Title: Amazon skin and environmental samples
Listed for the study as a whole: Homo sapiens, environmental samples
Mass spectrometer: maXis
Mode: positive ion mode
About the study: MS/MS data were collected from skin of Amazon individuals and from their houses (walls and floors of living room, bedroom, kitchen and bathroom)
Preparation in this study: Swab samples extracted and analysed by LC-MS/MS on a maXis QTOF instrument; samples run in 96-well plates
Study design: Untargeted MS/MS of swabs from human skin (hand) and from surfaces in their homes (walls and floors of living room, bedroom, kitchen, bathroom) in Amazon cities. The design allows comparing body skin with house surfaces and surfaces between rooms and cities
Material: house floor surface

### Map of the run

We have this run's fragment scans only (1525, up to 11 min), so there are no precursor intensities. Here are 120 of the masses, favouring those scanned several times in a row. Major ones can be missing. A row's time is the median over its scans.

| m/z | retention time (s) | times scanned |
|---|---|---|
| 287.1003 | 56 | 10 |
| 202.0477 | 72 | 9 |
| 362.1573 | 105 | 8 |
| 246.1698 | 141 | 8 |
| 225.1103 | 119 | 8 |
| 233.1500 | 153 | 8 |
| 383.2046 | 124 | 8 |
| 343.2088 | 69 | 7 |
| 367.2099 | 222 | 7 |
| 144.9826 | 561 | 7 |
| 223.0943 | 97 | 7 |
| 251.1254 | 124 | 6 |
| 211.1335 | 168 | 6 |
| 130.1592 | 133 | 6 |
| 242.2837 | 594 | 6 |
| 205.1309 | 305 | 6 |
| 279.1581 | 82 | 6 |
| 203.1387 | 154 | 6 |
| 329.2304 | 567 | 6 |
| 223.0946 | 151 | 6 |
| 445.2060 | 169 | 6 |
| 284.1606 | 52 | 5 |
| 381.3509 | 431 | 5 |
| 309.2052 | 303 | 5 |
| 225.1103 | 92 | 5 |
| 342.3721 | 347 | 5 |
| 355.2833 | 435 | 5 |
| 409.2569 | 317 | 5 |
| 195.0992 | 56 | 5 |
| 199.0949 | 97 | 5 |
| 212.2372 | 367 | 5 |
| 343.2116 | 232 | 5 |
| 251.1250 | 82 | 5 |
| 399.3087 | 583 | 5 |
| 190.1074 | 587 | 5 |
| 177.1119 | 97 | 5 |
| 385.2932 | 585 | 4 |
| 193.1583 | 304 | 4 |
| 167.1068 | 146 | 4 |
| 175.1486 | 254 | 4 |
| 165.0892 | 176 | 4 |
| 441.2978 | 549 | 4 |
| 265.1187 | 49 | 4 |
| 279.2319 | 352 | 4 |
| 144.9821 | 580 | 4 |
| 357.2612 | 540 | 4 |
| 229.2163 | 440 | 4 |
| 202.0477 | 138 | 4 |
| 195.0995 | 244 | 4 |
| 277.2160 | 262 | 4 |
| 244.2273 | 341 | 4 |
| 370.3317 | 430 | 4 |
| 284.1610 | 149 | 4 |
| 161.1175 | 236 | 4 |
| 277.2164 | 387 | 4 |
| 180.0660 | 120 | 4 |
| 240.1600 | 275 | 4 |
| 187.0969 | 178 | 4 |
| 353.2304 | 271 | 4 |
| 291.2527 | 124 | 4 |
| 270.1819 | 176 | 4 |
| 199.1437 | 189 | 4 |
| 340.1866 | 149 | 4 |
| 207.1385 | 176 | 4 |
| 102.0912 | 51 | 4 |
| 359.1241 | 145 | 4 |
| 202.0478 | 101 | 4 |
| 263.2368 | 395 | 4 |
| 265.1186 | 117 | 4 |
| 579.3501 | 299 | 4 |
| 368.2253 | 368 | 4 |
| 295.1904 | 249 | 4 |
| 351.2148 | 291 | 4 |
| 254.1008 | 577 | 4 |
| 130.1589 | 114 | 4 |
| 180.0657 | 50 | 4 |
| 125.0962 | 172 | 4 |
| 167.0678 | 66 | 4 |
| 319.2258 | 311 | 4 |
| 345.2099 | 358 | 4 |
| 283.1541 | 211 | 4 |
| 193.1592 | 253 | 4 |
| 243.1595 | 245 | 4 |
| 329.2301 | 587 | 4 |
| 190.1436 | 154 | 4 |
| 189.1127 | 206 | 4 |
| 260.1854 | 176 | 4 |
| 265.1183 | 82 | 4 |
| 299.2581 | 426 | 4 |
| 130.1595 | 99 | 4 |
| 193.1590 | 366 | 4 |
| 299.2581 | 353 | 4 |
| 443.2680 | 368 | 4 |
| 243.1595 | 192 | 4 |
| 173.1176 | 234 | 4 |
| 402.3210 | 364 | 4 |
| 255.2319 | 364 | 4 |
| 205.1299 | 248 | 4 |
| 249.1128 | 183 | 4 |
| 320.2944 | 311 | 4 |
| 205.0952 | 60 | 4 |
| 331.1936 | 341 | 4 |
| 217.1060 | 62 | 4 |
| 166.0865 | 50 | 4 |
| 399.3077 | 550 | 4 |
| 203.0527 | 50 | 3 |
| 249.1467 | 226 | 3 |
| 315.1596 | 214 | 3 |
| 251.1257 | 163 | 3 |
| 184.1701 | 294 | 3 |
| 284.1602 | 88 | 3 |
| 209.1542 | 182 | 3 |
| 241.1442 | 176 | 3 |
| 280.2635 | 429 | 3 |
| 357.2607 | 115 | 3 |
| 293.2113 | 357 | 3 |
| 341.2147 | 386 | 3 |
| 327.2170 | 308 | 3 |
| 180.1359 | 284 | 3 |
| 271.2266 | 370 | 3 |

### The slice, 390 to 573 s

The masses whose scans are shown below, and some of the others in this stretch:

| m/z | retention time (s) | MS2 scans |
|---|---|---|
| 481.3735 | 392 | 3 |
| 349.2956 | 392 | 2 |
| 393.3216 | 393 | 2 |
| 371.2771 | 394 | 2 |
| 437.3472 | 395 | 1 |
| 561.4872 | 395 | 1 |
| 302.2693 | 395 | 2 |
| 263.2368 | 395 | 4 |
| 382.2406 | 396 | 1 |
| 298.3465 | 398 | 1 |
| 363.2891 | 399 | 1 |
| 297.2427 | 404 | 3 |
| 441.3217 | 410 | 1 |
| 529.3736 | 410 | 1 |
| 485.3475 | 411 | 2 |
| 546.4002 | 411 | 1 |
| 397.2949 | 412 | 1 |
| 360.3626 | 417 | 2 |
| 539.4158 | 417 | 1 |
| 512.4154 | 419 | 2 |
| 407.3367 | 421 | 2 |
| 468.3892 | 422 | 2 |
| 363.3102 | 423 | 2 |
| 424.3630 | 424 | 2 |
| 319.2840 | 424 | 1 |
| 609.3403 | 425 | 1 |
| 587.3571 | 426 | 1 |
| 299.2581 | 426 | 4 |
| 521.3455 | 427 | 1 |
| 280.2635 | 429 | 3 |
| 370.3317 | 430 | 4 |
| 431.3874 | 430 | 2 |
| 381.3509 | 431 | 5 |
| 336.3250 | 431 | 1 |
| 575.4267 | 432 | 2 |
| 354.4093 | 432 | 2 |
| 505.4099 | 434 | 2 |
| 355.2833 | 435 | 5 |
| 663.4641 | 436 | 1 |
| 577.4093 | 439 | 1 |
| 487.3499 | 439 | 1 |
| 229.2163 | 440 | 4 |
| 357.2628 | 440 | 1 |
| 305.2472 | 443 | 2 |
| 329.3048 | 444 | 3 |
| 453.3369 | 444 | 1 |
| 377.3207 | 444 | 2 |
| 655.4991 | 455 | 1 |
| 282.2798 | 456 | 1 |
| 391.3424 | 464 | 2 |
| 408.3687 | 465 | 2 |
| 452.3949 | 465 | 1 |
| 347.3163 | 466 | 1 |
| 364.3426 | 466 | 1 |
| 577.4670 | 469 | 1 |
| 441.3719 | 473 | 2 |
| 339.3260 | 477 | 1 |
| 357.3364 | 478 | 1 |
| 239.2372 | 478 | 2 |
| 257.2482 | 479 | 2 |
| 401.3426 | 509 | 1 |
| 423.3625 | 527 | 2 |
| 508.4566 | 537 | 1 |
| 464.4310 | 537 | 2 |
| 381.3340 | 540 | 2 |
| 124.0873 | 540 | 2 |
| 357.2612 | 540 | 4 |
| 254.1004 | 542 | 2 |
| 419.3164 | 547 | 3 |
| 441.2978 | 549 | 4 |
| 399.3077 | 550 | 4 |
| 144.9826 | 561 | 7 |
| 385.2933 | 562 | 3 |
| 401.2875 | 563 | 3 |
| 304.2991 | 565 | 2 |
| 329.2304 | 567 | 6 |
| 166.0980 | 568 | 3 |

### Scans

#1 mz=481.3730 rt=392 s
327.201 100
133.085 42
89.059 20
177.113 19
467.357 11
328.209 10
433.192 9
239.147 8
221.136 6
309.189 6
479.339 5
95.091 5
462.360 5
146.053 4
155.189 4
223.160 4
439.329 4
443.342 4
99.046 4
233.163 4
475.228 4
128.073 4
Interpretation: Best ion formula, uncertain: C25H53O8+.
Fragment ions:
467.357 = C24H51O8+ (loss of CH2)
439.329 = C22H47O8+ (loss of C3H6)
327.201 = C14H31O8+
309.189 = C14H29O7+
177.113 = C8H17O4+
133.085 = C6H13O3+
89.059 = C4H9O2+

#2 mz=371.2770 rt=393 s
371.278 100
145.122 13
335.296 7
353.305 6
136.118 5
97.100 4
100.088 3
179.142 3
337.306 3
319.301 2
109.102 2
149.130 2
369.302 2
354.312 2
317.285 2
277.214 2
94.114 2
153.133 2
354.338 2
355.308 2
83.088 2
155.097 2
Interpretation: Best ion formula, uncertain: C19H40NaO5+. This ion alone may not settle the call.

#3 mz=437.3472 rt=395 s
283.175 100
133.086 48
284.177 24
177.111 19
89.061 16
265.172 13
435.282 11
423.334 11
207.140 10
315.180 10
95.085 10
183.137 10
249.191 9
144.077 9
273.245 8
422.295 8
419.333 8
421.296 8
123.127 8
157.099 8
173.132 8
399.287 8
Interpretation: Best ion formula, uncertain: C23H49O7+.
Fragment ions:
423.334 = C22H47O7+ (loss of CH2)
283.175 = C12H27O7+
183.137 = C11H19O2+
177.111 = C8H17O4+
173.132 = C13H17+
133.086 = C6H13O3+
95.085 = C7H11+
89.061 = C4H9O2+
Candidates for C23H48O7 [M+H]+, with the chance of each:
0.15 CCCCCCC(CCCC)OCCOCCOCCOCCOCCOCCO
0.10 CCCCCCCCCCCOCCOCCOCCOCCOCCOCCO
0.05 CCCCCCOCCOCCOCCOCC(O)COCCOCCCCCC
0.70 something else

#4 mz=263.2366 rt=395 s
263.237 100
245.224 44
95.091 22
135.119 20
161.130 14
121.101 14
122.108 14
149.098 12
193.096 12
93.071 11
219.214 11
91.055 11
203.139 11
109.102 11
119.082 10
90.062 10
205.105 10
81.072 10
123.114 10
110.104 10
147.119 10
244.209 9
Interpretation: Composition C18H31O+; not identified further.

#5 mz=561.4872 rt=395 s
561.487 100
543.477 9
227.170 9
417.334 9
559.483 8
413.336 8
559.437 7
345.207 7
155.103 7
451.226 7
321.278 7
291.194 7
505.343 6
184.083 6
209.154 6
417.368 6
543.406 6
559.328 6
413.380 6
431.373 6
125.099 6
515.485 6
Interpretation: Best ion formula, uncertain: C36H65O4+.

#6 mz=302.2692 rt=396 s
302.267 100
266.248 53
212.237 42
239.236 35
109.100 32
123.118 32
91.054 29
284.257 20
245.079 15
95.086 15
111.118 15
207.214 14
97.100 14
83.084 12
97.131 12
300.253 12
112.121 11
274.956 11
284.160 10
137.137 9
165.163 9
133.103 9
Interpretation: Best ion formula, uncertain: C17H36NO3+.

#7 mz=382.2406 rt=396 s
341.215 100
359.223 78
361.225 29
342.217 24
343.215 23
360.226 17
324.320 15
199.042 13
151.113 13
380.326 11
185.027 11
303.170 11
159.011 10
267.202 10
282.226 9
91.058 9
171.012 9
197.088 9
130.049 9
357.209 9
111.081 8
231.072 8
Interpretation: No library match. No confident formula. By mass alone: 130.049 C5H8NO3+, 111.081 C7H11O+.

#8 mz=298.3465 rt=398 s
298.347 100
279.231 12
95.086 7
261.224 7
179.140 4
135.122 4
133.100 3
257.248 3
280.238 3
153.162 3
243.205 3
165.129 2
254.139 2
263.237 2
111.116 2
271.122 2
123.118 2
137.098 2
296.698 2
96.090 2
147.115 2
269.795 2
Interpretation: Best ion formula, uncertain: C20H44N+.

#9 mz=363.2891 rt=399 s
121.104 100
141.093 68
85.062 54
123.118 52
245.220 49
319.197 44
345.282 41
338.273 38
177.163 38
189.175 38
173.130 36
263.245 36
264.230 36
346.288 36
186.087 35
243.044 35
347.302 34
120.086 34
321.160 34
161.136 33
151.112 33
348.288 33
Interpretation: Best ion formula, uncertain: C23H39O3+. Much of the strong signal is not assigned to this ion.

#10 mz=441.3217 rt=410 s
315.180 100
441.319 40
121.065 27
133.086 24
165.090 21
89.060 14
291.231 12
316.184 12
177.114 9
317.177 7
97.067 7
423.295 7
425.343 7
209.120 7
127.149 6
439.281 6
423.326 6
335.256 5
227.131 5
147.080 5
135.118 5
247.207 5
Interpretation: C25H45O6+; most likely C25H44O6 as [M+H]+. No structure assigned. Likely class: Benzene and substituted derivatives.
Fragment ions:
441.319 = C25H45O6+ (precursor)
335.256 = C21H35O3+
315.180 = C16H27O6+
291.231 = C19H31O2+
247.207 = C17H27O+
147.080 = C10H11O+
127.149 = C9H19+
121.065 = C8H9O+
Candidates for C25H44O6 [M+H]+, with the chance of each:
0.23 CCCCCCC(C)(C)c1ccc(OCCOCCOCCOCCOCCO)cc1
0.22 CCCCCCCCCc1ccc(OCCOCCOCCOCCOCCO)cc1
0.55 something else

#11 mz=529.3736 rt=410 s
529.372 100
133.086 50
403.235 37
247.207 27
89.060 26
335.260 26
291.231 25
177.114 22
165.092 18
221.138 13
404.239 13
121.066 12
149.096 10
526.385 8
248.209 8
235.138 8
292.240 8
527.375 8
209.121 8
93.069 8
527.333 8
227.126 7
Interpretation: C29H53O8+; most likely C29H52O8 as [M+H]+. No structure assigned.
Fragment ions:
529.372 = C29H53O8+ (precursor)
403.235 = C20H35O8+
335.260 = C21H35O3+
292.240 = C19H32O2+•
291.231 = C19H31O2+
247.207 = C17H27O+
149.096 = C10H13O+
93.069 = C7H9+
Candidates for C29H52O8 [M+H]+, with the chance of each:
0.09 CCCCCCC(C)(C)c1ccc(OCCOCCOCCOCCOCCOCCOCCO)cc1
0.08 CCCCCCCCCc1ccc(OCCOCCOCCOCCOCCOCCOCCO)cc1
0.83 something else

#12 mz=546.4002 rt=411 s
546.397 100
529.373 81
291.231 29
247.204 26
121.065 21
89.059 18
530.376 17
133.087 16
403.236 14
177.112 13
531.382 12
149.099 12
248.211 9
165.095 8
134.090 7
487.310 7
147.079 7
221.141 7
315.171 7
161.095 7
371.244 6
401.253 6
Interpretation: Elutes with scan 11, and together they fit one molecule, C29H52O8, as [M+H]+ there and [M+NH4]+ here. [M+NH4]+ of C29H52O8; best candidate, uncertain: CCCCCCCCCc1ccc(OCCOCCOCCOCCOCCOCCOCCO)cc1. Likely class: Phenol ethers.
Fragment ions:
546.397 = C29H56NO8+ (precursor)
529.373 = C29H53O8+ (loss of NH3)
401.253 = C21H37O7+
371.244 = C20H35O6+
291.231 = C19H31O2+
247.204 = C17H27O+
161.095 = C11H13O+
121.065 = C8H9O+
Candidates for C29H52O8 [M+NH4]+, with the chance of each:
0.51 CCCCCCCCCc1ccc(OCCOCCOCCOCCOCCOCCOCCO)cc1
0.05 CCCCCCCCCc1ccccc1OCCOCCOCCOCCOCCOCCOCCO
0.03 CC(C)CCCCCCc1ccc(OCCOCCOCCOCCOCCOCCOCCO)cc1
0.41 something else

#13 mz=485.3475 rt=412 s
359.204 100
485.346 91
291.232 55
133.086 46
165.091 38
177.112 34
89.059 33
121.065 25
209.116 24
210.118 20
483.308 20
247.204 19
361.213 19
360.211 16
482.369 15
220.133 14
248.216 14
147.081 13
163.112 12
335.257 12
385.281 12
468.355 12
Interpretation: C27H49O7+; most likely C27H48O7 as [M+H]+. No structure assigned. Likely class: Phenol ethers.
Fragment ions:
485.346 = C27H49O7+ (precursor)
359.204 = C18H31O7+
335.257 = C21H35O3+
291.232 = C19H31O2+
247.204 = C17H27O+
209.116 = C12H17O3+
165.091 = C10H13O2+
163.112 = C11H15O+
147.081 = C10H11O+
121.065 = C8H9O+
Candidates for C27H48O7 [M+H]+, with the chance of each:
0.46 CCCCCCCCCc1ccc(OCCOCCOCCOCCOCCOCCO)cc1
0.04 CCCCCCCCCc1ccccc1OCCOCCOCCOCCOCCOCCO
0.50 something else

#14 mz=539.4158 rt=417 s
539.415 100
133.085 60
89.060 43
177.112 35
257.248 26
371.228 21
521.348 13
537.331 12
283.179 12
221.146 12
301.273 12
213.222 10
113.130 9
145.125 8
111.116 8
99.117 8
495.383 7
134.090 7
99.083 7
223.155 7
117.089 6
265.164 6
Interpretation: C28H59O9+; most likely C28H58O9 as [M+H]+. No structure assigned. Likely class: Organooxygen compounds.
Fragment ions:
539.415 = C28H59O9+ (precursor)
371.228 = C16H35O9+
301.273 = C18H37O3+
265.164 = C12H25O6+
257.248 = C16H33O2+
223.155 = C10H23O5+
213.222 = C14H29O+
177.112 = C8H17O4+
133.085 = C6H13O3+
111.116 = C8H15+
99.117 = C7H15+
89.060 = C4H9O2+
Candidates for C28H58O9 [M+H]+, with the chance of each:
0.50 Octaethylene glycol monododecyl ether, CCCCCCCCCCCCOCCOCCOCCOCCOCCOCCOCCOCCO
0.50 something else

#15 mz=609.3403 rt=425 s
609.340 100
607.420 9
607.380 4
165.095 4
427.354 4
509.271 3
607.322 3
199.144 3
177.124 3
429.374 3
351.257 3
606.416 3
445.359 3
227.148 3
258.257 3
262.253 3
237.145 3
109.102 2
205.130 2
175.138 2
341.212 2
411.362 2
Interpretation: Composition C34H50NaO8+; not identified further. This ion alone may not settle the call.

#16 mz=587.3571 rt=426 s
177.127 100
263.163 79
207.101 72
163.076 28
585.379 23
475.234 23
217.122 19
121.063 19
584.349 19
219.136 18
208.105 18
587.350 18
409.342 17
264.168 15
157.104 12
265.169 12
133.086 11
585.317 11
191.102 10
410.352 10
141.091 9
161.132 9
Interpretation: [M+H]+ of C34H50O8; a weak lead is Cc1cc(CCC(=O)OCCOCCOCCOC(=O)CCc2cc(C)c(O)c(C(C)(C)C)c2)cc(C(C)(C)C)c1O or something close to it.
Fragment ions:
475.234 = C26H35O8+
263.163 = C16H23O3+
217.122 = C14H17O2+
207.101 = C12H15O3+
177.127 = C12H17O+
163.076 = C10H11O2+
161.132 = C12H17+
141.091 = C8H13O2+
Candidates for C34H50O8 [M+H]+, with the chance of each:
0.43 Cc1cc(CCC(=O)OCCOCCOCCOC(=O)CCc2cc(C)c(O)c(C(C)(C)C)c2)cc(C(C)(C)C)c1O
0.57 something else

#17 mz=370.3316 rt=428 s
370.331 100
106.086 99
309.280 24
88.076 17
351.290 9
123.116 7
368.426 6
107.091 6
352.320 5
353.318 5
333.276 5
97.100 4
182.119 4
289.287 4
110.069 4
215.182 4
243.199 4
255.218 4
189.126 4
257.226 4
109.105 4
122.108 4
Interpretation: Composition C22H44NO3+; not identified further.
Fragment ions:
370.331 = C22H44NO3+ (precursor)
352.320 = C22H42NO2+ (loss of H2O)
309.280 = C20H37O2+ (loss of C2H7NO)
123.116 = C9H15+
106.086 = C4H12NO2+
97.100 = C7H13+
88.076 = C4H10NO+

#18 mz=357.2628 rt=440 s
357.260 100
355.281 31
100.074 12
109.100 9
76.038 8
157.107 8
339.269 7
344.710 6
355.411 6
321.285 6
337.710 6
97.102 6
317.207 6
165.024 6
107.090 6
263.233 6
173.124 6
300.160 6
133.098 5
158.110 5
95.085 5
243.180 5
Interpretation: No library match. No confident formula. Precursor loses HCl to 321.285. By mass alone: 97.102 C7H13+, 76.038 C2H6NO2+.

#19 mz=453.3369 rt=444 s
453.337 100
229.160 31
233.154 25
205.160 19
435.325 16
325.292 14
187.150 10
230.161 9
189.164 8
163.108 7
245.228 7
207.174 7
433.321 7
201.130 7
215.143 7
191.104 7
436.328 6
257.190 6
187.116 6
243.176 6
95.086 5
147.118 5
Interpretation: Composition C30H45O3+; not identified further.
Fragment ions:
453.337 = C30H45O3+ (precursor)
435.325 = C30H43O2+ (loss of H2O)
257.190 = C18H25O+
245.228 = C18H29+
243.176 = C17H23O+
233.154 = C15H21O2+
229.160 = C16H21O+
215.143 = C15H19O+
207.174 = C14H23O+
205.160 = C14H21O+
189.164 = C14H21+
95.086 = C7H11+

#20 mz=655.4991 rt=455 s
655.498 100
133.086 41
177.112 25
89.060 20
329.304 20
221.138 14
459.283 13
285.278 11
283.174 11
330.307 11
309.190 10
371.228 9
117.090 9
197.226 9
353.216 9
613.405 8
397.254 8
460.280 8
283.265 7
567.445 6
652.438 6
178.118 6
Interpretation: C34H71O11+; most likely C34H70O11 as [M+H]+. No structure assigned. Likely class: Organooxygen compounds.
Fragment ions:
655.498 = C34H71O11+ (precursor)
567.445 = C30H63O9+ (loss of C4H8O2)
459.283 = C20H43O11+
371.228 = C16H35O9+
353.216 = C16H33O8+
329.304 = C20H41O3+
309.190 = C14H29O7+
285.278 = C18H37O2+
283.265 = C18H35O2+
283.174 = C12H27O7+
221.138 = C10H21O5+
197.226 = C14H29+
177.112 = C8H17O4+
133.086 = C6H13O3+
117.090 = C6H13O2+
89.060 = C4H9O2+
Candidates for C34H70O11 [M+H]+, with the chance of each:
0.47 CCCCCCCCCCCCCCOCCOCCOCCOCCOCCOCCOCCOCCOCCOCCO
0.53 something else

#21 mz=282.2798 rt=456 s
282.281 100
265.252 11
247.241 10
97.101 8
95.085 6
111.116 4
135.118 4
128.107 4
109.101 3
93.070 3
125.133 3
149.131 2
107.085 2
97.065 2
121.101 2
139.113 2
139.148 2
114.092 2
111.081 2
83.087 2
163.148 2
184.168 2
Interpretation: C18H36NO+; most likely C18H35NO as [M+H]+. No structure assigned. Likely class: Fatty Acyls.
Fragment ions:
282.281 = C18H36NO+ (precursor)
265.252 = C18H33O+ (loss of NH3)
247.241 = C18H31+ (loss of H2O + NH3)
139.148 = C10H19+
135.118 = C10H15+
128.107 = C7H14NO+
125.133 = C9H17+
121.101 = C9H13+
114.092 = C6H12NO+
111.116 = C8H15+
111.081 = C7H11O+
109.101 = C8H13+
107.085 = C8H11+
97.101 = C7H13+
97.065 = C6H9O+
95.085 = C7H11+
93.070 = C7H9+

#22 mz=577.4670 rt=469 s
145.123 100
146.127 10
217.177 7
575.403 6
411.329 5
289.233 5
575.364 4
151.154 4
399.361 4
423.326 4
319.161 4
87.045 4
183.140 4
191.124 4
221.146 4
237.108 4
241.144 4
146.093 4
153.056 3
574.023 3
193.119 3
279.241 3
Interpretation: Best ion formula, uncertain: C32H65O8+.
Fragment ions:
145.123 = C8H17O2+

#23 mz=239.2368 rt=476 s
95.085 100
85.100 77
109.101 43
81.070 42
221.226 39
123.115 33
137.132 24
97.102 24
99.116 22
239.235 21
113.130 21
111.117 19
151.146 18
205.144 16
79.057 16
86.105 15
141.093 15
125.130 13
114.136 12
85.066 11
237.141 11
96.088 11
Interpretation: Composition C16H31O+; not identified further. Likely class: Fatty Acyls.
Fragment ions:
239.235 = C16H31O+ (precursor)
221.226 = C16H29+ (loss of H2O)
137.132 = C10H17+
111.117 = C8H15+
109.101 = C8H13+
97.102 = C7H13+
95.085 = C7H11+
85.100 = C6H13+
85.066 = C5H9O+
81.070 = C6H9+

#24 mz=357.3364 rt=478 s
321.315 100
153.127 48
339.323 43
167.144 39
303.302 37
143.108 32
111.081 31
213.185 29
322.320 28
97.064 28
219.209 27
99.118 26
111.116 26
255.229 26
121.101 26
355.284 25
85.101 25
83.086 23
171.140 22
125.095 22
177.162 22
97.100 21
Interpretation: Composition C22H45O3+; not identified further. This ion alone may not settle the call.
Fragment ions:
321.315 = C22H41O+ (loss of 2 H2O)
213.185 = C13H25O2+
153.127 = C10H17O+
121.101 = C9H13+
111.116 = C8H15+
111.081 = C7H11O+
97.064 = C6H9O+
85.101 = C6H13+
83.086 = C6H11+

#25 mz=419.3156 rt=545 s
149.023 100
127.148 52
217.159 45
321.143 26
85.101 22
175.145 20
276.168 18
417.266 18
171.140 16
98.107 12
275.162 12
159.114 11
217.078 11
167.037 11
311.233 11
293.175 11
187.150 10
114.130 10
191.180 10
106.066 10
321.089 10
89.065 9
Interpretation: Composition C26H43O4+; not identified further. Likely class: Benzene and substituted derivatives.
Fragment ions:
293.175 = C17H25O4+
275.162 = C17H23O3+
217.159 = C15H21O+
191.180 = C14H23+
149.023 = C8H5O3+
127.148 = C9H19+
85.101 = C6H13+
Candidates for C26H42O4 [M+H]+, with the chance of each:
0.09 Diisononyl phthalate, CC(C)CCCCCCOC(=O)c1ccccc1C(=O)OCCCCCCC(C)C
0.05 Octyl decyl phthalate, CCCCCCCCCCOC(=O)c1ccccc1C(=O)OCCCCCCCC
0.04 bis(4,5-dimethylheptyl) benzene-1,2-dicarboxylate, CCC(C)C(C)CCCOC(=O)c1ccccc1C(=O)OCCCC(C)C(C)CC
0.03 Bis(3,5,5-trimethylhexyl) phthalate, CC(CCOC(=O)c1ccccc1C(=O)OCCC(C)CC(C)(C)C)CC(C)(C)C
0.79 something else

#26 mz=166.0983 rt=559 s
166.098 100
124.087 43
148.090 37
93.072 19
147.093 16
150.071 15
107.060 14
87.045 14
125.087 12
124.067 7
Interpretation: Best ion formula, uncertain: C8H12N3O+.

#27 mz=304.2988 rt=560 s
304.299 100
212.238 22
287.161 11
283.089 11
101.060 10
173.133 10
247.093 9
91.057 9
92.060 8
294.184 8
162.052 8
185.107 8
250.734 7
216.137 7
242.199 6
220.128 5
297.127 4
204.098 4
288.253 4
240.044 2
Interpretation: [M]+ of C21H38N; a weak lead is Benzododecinium, CCCCCCCCCCCC[N+](C)(C)Cc1ccccc1 or something close to it.

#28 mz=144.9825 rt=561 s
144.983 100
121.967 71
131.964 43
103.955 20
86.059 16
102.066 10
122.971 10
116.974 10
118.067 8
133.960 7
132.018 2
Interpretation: Likely inorganic or metal-containing ion.

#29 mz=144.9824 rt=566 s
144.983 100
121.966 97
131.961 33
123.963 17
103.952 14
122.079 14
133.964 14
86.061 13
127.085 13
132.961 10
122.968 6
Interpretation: Likely inorganic or metal-containing ion.

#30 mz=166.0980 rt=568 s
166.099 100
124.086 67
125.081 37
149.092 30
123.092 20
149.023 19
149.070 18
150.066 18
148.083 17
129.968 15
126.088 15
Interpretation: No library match. No confident formula. Precursor loses NH3 to 149.070, C2H2O to 124.086, HNCO to 123.092. By mass alone: 123.092 C7H11N2+.

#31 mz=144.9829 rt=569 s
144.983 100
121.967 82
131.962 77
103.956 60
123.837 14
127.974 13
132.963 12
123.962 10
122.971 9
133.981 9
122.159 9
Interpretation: Likely inorganic or metal-containing ion.

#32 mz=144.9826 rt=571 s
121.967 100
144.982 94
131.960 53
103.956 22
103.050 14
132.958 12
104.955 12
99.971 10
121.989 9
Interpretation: Likely inorganic or metal-containing ion.

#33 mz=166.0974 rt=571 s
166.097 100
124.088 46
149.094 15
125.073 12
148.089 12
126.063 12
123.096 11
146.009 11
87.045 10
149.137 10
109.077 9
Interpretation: Best ion formula, uncertain: C8H12N3O+. A better scan would help confirm this.

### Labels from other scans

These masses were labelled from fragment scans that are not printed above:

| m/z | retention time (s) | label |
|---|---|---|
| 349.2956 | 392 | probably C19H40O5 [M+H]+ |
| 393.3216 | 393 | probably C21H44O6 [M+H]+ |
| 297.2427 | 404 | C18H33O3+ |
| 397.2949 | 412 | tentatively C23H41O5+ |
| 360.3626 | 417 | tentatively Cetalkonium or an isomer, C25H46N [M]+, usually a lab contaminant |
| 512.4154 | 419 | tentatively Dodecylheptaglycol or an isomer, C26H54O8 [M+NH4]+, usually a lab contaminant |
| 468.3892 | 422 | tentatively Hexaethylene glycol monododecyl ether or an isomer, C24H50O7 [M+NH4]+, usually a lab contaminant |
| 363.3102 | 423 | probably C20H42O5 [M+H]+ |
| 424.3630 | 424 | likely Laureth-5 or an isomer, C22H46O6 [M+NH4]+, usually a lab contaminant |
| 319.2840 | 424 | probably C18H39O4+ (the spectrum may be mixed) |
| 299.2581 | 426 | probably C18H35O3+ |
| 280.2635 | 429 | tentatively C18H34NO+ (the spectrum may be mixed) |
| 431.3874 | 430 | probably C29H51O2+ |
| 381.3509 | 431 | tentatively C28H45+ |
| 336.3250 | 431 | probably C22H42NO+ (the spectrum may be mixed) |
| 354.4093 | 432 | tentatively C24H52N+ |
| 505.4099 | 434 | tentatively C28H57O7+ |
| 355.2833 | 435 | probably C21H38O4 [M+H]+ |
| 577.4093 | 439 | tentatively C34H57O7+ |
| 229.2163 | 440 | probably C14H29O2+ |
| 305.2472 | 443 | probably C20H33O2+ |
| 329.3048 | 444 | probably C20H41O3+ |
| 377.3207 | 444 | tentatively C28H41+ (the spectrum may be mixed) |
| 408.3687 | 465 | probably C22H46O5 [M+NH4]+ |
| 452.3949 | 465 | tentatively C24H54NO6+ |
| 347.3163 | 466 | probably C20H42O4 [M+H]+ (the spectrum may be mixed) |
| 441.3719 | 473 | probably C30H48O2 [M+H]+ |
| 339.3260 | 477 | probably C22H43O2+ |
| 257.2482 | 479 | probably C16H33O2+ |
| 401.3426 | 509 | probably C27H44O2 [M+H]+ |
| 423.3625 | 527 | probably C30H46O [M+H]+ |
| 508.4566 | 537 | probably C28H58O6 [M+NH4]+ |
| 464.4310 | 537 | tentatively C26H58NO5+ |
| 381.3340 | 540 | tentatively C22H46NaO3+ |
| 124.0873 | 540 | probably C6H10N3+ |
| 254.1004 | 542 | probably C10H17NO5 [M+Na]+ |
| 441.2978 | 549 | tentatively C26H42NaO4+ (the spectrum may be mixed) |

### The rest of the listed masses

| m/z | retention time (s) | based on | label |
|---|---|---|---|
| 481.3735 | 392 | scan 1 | tentatively C25H53O8+ |
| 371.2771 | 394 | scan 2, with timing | probably [M+Na]+ of the molecule that gives 349.2956 (C19H40O5) |
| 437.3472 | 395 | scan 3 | tentatively C23H49O7+ |
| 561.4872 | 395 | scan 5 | tentatively C36H65O4+ |
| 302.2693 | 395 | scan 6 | tentatively C17H36NO3+ |
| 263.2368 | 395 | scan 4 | probably C18H31O+ |
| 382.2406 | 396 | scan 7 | unknown |
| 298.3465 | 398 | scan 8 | tentatively C20H44N+ |
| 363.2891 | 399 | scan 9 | tentatively C23H39O3+ (the spectrum may be mixed) |
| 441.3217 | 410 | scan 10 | probably C25H44O6 [M+H]+ |
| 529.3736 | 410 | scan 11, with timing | probably [M+H]+ of the molecule that gives 546.4002 (tentatively CCCCCCCCCc1ccc(OCCOCCOCCOCCOCCOCCOCCO)cc1), usually a lab contaminant |
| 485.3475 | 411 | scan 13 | probably C27H48O7 [M+H]+ |
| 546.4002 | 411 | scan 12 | tentatively CCCCCCCCCc1ccc(OCCOCCOCCOCCOCCOCCOCCO)cc1, C29H52O8 [M+NH4]+, usually a lab contaminant |
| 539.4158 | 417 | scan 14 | probably C28H58O9 [M+H]+ |
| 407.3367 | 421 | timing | probably [M+H]+ of the molecule that gives 424.3630 (likely Laureth-5 or an isomer), usually a lab contaminant |
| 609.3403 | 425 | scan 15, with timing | probably [M+Na]+ of the molecule that gives 587.3571 (C34H50O8), usually a lab contaminant |
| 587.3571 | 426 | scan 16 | tentatively Cc1cc(CCC(=O)OCCOCCOCCOC(=O)CCc2cc(C)c(O)c(C(C)(C)C)c2)cc(C(C)(C)C)c1O or an isomer, C34H50O8 [M+H]+, usually a lab contaminant |
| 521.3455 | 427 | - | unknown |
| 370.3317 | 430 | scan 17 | C22H44NO3+ |
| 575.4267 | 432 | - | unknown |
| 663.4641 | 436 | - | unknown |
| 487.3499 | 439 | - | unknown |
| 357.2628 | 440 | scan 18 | unknown |
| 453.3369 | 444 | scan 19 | C30H45O3+ |
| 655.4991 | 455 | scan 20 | probably C34H70O11 [M+H]+ |
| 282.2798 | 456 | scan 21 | probably C18H35NO [M+H]+ |
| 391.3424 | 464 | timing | probably [M+H]+ of the molecule that gives 408.3687 (C22H46O5) |
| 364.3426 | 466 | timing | probably [M+NH4]+ of the molecule that gives 347.3163 (C20H42O4) |
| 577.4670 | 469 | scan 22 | tentatively C32H65O8+ |
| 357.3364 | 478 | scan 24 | probably C22H45O3+ |
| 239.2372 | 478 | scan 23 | C16H31O+ |
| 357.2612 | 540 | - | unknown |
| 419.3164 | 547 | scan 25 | C26H43O4+ |
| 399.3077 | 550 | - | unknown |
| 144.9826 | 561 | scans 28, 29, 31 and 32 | probably an inorganic or metal-containing ion |
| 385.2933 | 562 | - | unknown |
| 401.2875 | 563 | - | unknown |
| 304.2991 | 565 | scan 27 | tentatively Benzododecinium or an isomer, C21H38N [M]+, usually a lab contaminant |
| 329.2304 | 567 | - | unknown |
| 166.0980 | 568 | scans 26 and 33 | tentatively C8H12N3O+ |

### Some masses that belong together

- At 392 s, 2 masses probably come from one molecule, C19H40O5: 349.2956 [M+H]+ and 371.2771 [M+Na]+.
- At 411 s, 2 masses probably come from one molecule, tentatively CCCCCCCCCc1ccc(OCCOCCOCCOCCOCCOCCOCCO)cc1 (C29H52O8), usually a lab contaminant: 546.4002 [M+NH4]+ and 529.3736 [M+H]+.
- At 424 s, 2 masses probably come from one molecule, likely Laureth-5 or an isomer (C22H46O6), usually a lab contaminant: 424.3630 [M+NH4]+ and 407.3367 [M+H]+.
- At 426 s, 2 masses probably come from one molecule, tentatively Cc1cc(CCC(=O)OCCOCCOCCOC(=O)CCc2cc(C)c(O)c(C(C)(C)C)c2)cc(C(C)(C)C)c1O or an isomer (C34H50O8), usually a lab contaminant: 587.3571 [M+H]+ and 609.3403 [M+Na]+.
- At 465 s, 2 masses probably come from one molecule, C22H46O5: 408.3687 [M+NH4]+ and 391.3424 [M+H]+.
- At 466 s, 2 masses probably come from one molecule, C20H42O4: 347.3163 [M+H]+ and 364.3426 [M+NH4]+.